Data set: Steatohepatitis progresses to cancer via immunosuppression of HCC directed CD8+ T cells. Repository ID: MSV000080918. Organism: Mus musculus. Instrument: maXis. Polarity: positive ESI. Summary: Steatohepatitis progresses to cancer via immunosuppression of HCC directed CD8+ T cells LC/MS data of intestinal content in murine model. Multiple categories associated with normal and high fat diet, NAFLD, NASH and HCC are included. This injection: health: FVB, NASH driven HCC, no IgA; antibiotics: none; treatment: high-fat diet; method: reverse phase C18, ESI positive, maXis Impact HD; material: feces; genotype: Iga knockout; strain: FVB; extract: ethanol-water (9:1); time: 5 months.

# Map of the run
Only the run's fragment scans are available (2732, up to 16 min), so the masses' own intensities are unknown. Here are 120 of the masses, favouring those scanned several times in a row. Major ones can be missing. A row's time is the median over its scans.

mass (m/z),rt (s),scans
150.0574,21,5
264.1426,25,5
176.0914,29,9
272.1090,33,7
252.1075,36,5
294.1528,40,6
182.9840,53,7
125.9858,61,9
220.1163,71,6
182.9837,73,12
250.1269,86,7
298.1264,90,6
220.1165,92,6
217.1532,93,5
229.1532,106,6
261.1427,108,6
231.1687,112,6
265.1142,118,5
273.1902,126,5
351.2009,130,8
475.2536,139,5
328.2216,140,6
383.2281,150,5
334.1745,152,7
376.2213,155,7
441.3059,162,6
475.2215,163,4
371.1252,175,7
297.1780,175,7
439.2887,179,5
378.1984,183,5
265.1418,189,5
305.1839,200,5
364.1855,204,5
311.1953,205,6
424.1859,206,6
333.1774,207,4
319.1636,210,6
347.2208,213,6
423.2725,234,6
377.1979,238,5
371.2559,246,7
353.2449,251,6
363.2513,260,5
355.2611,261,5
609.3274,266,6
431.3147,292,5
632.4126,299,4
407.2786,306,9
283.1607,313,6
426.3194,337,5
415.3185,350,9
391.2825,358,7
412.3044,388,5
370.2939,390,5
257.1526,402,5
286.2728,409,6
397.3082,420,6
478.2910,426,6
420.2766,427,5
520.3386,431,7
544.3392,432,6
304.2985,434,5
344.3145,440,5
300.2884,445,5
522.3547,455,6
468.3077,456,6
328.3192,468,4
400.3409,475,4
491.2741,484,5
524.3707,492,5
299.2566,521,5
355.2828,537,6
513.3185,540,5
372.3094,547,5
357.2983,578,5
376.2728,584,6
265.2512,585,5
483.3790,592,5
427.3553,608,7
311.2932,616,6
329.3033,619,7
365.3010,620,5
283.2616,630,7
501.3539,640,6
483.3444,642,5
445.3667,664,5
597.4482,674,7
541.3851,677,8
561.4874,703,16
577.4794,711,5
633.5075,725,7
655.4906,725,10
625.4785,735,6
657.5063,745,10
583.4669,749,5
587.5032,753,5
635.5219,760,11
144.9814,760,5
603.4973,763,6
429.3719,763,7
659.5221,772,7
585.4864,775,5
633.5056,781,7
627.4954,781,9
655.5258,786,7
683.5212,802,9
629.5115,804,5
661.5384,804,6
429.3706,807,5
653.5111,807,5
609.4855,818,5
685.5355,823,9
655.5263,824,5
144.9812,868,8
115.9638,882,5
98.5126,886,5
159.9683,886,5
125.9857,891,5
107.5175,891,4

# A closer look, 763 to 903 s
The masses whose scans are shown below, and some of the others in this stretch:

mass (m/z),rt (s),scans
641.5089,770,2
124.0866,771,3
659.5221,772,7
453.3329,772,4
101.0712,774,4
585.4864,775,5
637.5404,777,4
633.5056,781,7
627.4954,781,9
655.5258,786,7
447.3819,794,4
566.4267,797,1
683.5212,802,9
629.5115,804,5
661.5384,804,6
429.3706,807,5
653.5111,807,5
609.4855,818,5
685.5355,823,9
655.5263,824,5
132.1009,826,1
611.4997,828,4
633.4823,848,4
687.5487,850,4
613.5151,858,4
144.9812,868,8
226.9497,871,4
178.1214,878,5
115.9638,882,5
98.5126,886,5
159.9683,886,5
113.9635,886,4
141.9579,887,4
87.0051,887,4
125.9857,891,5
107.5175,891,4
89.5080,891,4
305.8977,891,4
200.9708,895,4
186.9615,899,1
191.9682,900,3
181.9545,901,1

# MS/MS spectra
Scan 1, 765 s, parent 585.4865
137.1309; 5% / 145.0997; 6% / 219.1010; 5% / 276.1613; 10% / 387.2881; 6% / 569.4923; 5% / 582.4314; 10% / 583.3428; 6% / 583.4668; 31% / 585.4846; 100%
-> Best ion formula, uncertain: C38H65O4+. This scan alone may not settle the call.

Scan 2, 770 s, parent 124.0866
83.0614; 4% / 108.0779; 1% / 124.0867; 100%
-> Ion formula C6H10N3+; adduct and structure open. This scan alone may not settle the call.
Annotated peaks: m/z 83.0614 C4H7N2+ loss of C2H3N; m/z 124.0867 C6H10N3+ precursor

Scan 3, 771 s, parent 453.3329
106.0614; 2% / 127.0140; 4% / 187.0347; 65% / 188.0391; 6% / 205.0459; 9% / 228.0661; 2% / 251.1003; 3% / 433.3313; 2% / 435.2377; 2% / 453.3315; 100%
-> Best ion formula, uncertain: C28H46NaO3+.
Annotated peaks: m/z 127.0140 C7H4NaO+; m/z 187.0347 C9H8NaO3+; m/z 453.3315 C28H46NaO3+ precursor
Candidates for C28H46O3 [M+Na]+, with the chance of each: Cc1c(O)cc2c(c1C=O)OC(C)(CCCC(C)CCCC(C)CCCC(C)C)CC2 (0.11); Cc1cc(O)c(C=O)c2c1OC(C)(CCCC(C)CCCC(C)CCCC(C)C)CC2 (0.10); CC(=O)c1c(O)ccc2c1OC(C)(CCCC(C)CCCC(C)CCCC(C)C)CC2 (0.06); CC(=O)c1cc2c(cc1O)OC(C)(CCCC(C)CCCC(C)CCCC(C)C)CC2 (0.04); something else (0.69)

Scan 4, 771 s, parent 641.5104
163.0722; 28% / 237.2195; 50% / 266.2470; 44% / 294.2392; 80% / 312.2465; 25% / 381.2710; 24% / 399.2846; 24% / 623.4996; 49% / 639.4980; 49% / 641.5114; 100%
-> Ion C36H69N2O7+, likely [M+H]+ of C36H68N2O7; structure open. This scan alone may not settle the call.
Annotated peaks: m/z 237.2195 C16H29O+; m/z 266.2470 C17H32NO+; m/z 294.2392 C18H32NO2+; m/z 381.2710 C21H37N2O4+; m/z 399.2846 C21H39N2O5+; m/z 623.4996 C36H67N2O6+ loss of H2O; m/z 641.5114 C36H69N2O7+ precursor
Candidates for C36H68N2O7 [M+H]+, with the chance of each: CC(C)CCCCCCCCCCCC(=O)OC(CCCCCCCCCCC(C)C)CC(=O)NCC(=O)NC(CO)C(=O)O (0.24); Topostin D (D640), CCCCCCCCCCCCCC(CC(=O)NCC(=O)NC(CO)C(=O)O)OC(=O)CCCCCCCCCCCC(C)C (0.12); NAGlySer 15:0/16:0, CCCCCCCCCCCCCCC(=O)OC(CCCCCCCC)CCCCCCC(=O)NCC(=O)NC(CO)C(=O)O (0.07); something else (0.57)

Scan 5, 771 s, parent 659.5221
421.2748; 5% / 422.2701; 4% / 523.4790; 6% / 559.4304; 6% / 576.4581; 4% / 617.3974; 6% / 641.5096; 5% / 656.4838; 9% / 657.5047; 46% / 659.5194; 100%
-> Tentative formulas, best first: C36H71N2O8+, score 0.09. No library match.

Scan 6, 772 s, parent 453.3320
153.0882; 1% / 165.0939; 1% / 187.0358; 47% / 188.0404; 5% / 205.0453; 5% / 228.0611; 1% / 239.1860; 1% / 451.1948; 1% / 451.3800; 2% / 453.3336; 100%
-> Best ion formula, uncertain: C30H45O3+. This scan alone may not settle the call.
Annotated peaks: m/z 187.0358 C11H7O3+; m/z 453.3336 C30H45O3+ precursor

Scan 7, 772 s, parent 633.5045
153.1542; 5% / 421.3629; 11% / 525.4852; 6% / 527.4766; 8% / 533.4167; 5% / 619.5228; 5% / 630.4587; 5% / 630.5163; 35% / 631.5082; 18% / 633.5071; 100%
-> Best ion formula, uncertain: C37H70NaO6+. This ion alone may not settle the call.

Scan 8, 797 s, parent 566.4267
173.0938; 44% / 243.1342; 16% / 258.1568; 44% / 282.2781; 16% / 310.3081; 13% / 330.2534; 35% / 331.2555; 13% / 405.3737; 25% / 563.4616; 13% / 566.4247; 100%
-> Formula: undetermined. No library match.

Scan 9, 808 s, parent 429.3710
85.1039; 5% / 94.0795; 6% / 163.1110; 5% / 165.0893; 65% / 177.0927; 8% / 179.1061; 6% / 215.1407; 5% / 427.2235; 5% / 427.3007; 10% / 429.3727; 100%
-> Ion formula C29H49O2+; adduct and structure open.
Annotated peaks: m/z 163.1110 C11H15O+; m/z 165.0893 C10H13O2+; m/z 179.1061 C11H15O2+; m/z 215.1407 C15H19O+; m/z 429.3727 C29H49O2+ precursor

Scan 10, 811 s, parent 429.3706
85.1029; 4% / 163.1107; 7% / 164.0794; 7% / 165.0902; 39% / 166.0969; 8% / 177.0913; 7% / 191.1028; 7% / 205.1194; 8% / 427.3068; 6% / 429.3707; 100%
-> Ion formula C29H49O2+; adduct and structure open.
Annotated peaks: m/z 163.1107 C11H15O+; m/z 165.0902 C10H13O2+; m/z 177.0913 C11H13O2+; m/z 205.1194 C13H17O2+; m/z 429.3707 C29H49O2+ precursor

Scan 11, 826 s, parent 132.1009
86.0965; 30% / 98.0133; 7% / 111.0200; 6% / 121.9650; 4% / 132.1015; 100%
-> Ion C6H14NO2+, likely [M+H]+ of C6H13NO2; structure open.
Annotated peaks: m/z 86.0965 C5H12N+ loss of CH2O2; m/z 132.1015 C6H14NO2+ precursor

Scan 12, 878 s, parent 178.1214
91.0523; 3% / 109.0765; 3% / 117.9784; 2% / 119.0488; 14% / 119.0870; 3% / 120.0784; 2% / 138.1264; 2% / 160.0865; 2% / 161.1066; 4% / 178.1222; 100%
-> Ion C11H16NO+, likely [M+H]+ of C11H15NO; structure open.
Annotated peaks: m/z 91.0523 C7H7+ loss of C4H9NO; m/z 119.0488 C8H7O+ loss of C3H9N; m/z 120.0784 C8H10N+ loss of C3H6O; m/z 178.1222 C11H16NO+ precursor

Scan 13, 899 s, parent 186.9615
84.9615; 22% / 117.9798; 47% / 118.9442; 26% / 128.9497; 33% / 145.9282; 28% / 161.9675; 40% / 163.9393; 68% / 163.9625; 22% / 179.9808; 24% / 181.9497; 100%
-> Reads as inorganic or metal-containing ion. This scan alone may not settle the call.

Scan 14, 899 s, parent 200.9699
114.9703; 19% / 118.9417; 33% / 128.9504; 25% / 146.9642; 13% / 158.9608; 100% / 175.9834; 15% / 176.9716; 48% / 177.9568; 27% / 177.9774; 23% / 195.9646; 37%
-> Reads as inorganic or metal-containing ion.

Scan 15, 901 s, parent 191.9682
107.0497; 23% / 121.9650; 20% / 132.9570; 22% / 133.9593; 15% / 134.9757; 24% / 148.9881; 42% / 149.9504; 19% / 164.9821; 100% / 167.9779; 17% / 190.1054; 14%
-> Reads as inorganic or metal-containing ion. This scan alone may not settle the call.

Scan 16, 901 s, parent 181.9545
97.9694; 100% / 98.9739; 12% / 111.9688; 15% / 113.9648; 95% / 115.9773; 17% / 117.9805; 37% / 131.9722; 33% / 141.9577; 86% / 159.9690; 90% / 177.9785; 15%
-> Reads as inorganic or metal-containing ion.

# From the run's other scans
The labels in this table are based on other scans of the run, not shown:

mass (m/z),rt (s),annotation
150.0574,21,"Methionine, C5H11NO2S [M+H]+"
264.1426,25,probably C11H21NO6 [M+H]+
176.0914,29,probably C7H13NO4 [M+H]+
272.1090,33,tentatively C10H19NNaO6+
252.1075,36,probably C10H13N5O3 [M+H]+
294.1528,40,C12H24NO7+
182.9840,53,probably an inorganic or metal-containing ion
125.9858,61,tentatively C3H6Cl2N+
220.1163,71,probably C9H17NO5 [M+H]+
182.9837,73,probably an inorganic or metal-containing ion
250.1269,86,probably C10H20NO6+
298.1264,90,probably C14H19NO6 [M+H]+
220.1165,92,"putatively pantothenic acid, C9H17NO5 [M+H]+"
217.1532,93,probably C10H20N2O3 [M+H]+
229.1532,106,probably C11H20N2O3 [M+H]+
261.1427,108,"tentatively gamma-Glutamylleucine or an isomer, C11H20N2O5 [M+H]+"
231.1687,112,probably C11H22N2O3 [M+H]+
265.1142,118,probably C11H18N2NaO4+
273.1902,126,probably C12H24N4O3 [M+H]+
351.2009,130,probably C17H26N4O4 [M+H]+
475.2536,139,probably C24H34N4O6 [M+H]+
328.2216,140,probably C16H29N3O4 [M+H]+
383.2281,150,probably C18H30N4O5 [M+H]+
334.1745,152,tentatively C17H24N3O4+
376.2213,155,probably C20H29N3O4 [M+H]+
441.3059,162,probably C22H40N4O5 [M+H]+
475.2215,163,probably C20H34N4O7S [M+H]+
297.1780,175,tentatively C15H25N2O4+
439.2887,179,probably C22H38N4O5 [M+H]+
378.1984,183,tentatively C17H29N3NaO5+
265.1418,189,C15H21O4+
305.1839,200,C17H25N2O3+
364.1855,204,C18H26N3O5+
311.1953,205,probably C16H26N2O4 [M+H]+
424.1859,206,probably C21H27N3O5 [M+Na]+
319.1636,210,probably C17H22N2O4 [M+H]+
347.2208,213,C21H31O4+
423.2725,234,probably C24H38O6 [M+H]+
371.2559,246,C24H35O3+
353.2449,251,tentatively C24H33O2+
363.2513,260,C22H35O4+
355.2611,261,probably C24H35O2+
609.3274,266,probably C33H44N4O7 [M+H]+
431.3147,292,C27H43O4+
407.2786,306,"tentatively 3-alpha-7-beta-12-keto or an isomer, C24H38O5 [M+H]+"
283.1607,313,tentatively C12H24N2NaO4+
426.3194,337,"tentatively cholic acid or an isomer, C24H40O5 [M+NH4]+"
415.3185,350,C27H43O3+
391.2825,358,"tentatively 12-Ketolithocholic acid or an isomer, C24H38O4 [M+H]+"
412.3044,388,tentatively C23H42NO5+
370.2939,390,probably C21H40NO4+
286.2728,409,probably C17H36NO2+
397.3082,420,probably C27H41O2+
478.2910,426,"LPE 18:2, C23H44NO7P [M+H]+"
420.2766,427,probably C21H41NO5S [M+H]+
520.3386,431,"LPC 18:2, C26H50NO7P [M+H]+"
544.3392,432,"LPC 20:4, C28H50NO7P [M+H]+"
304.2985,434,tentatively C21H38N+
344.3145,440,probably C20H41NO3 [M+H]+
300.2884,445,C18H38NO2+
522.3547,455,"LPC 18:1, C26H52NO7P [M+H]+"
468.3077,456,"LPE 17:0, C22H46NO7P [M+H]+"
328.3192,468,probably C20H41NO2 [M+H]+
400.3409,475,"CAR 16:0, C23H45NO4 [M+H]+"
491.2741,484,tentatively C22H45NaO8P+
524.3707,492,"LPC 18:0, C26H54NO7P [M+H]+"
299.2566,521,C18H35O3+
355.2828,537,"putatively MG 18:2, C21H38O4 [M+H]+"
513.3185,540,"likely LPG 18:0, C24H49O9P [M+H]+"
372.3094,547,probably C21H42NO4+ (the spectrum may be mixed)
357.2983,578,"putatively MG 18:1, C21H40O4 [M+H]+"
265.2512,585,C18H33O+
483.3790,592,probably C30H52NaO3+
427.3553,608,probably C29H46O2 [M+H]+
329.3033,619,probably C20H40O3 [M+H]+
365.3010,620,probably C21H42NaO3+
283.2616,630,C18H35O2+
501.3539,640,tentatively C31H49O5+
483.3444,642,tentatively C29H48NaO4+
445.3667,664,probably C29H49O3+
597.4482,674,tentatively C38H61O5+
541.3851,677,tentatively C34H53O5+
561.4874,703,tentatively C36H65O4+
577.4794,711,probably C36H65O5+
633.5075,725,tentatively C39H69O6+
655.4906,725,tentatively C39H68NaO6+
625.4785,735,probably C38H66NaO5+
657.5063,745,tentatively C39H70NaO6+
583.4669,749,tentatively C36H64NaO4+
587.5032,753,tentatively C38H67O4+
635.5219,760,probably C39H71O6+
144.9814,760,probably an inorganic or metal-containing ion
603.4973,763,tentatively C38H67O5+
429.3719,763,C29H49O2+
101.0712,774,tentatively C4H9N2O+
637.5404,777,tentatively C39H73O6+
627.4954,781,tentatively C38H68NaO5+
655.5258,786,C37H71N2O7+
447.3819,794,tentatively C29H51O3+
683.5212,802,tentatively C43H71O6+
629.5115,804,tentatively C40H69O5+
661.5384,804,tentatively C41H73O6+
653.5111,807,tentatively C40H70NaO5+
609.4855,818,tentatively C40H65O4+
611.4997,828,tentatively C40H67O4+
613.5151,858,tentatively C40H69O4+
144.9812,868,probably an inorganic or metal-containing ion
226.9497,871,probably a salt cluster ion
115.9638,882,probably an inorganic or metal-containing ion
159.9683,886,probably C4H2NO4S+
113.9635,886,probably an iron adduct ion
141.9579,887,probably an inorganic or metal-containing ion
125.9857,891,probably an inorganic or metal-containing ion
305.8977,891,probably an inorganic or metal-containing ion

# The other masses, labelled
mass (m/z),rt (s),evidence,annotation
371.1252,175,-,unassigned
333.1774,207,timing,probably [M+Na]+ of the molecule that gives 311.1953 (C16H26N2O4)
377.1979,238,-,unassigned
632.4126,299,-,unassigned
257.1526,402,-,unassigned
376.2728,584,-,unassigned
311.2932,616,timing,probably [M+H-H2O]+ of the molecule that gives 329.3033 (C20H40O3)
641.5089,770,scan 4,probably C36H68N2O7 [M+H]+
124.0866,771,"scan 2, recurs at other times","probably C6H10N3+ (perhaps background, or a peak's tail)"
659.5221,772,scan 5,unassigned
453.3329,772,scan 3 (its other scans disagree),tentatively C28H46NaO3+
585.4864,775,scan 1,tentatively C38H65O4+
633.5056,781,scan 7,tentatively C37H70NaO6+
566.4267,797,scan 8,unassigned
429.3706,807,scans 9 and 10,C29H49O2+
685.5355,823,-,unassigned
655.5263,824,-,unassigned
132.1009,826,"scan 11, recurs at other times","probably C6H13NO2 [M+H]+ (perhaps background, or a peak's tail)"
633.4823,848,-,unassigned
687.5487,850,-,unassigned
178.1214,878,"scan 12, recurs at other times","probably C11H15NO [M+H]+ (perhaps background, or a peak's tail)"
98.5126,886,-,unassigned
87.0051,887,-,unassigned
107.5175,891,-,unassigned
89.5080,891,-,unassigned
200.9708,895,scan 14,probably an inorganic or metal-containing ion
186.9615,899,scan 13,probably an inorganic or metal-containing ion
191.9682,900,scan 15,probably an inorganic or metal-containing ion
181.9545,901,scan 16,probably an inorganic or metal-containing ion

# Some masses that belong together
- At 205 s, 2 masses probably come from one molecule, C16H26N2O4: 311.1953 [M+H]+ and 333.1774 [M+Na]+.
- At 619 s, 2 masses probably come from one molecule, C20H40O3: 329.3033 [M+H]+ and 311.2932 [M+H-H2O]+.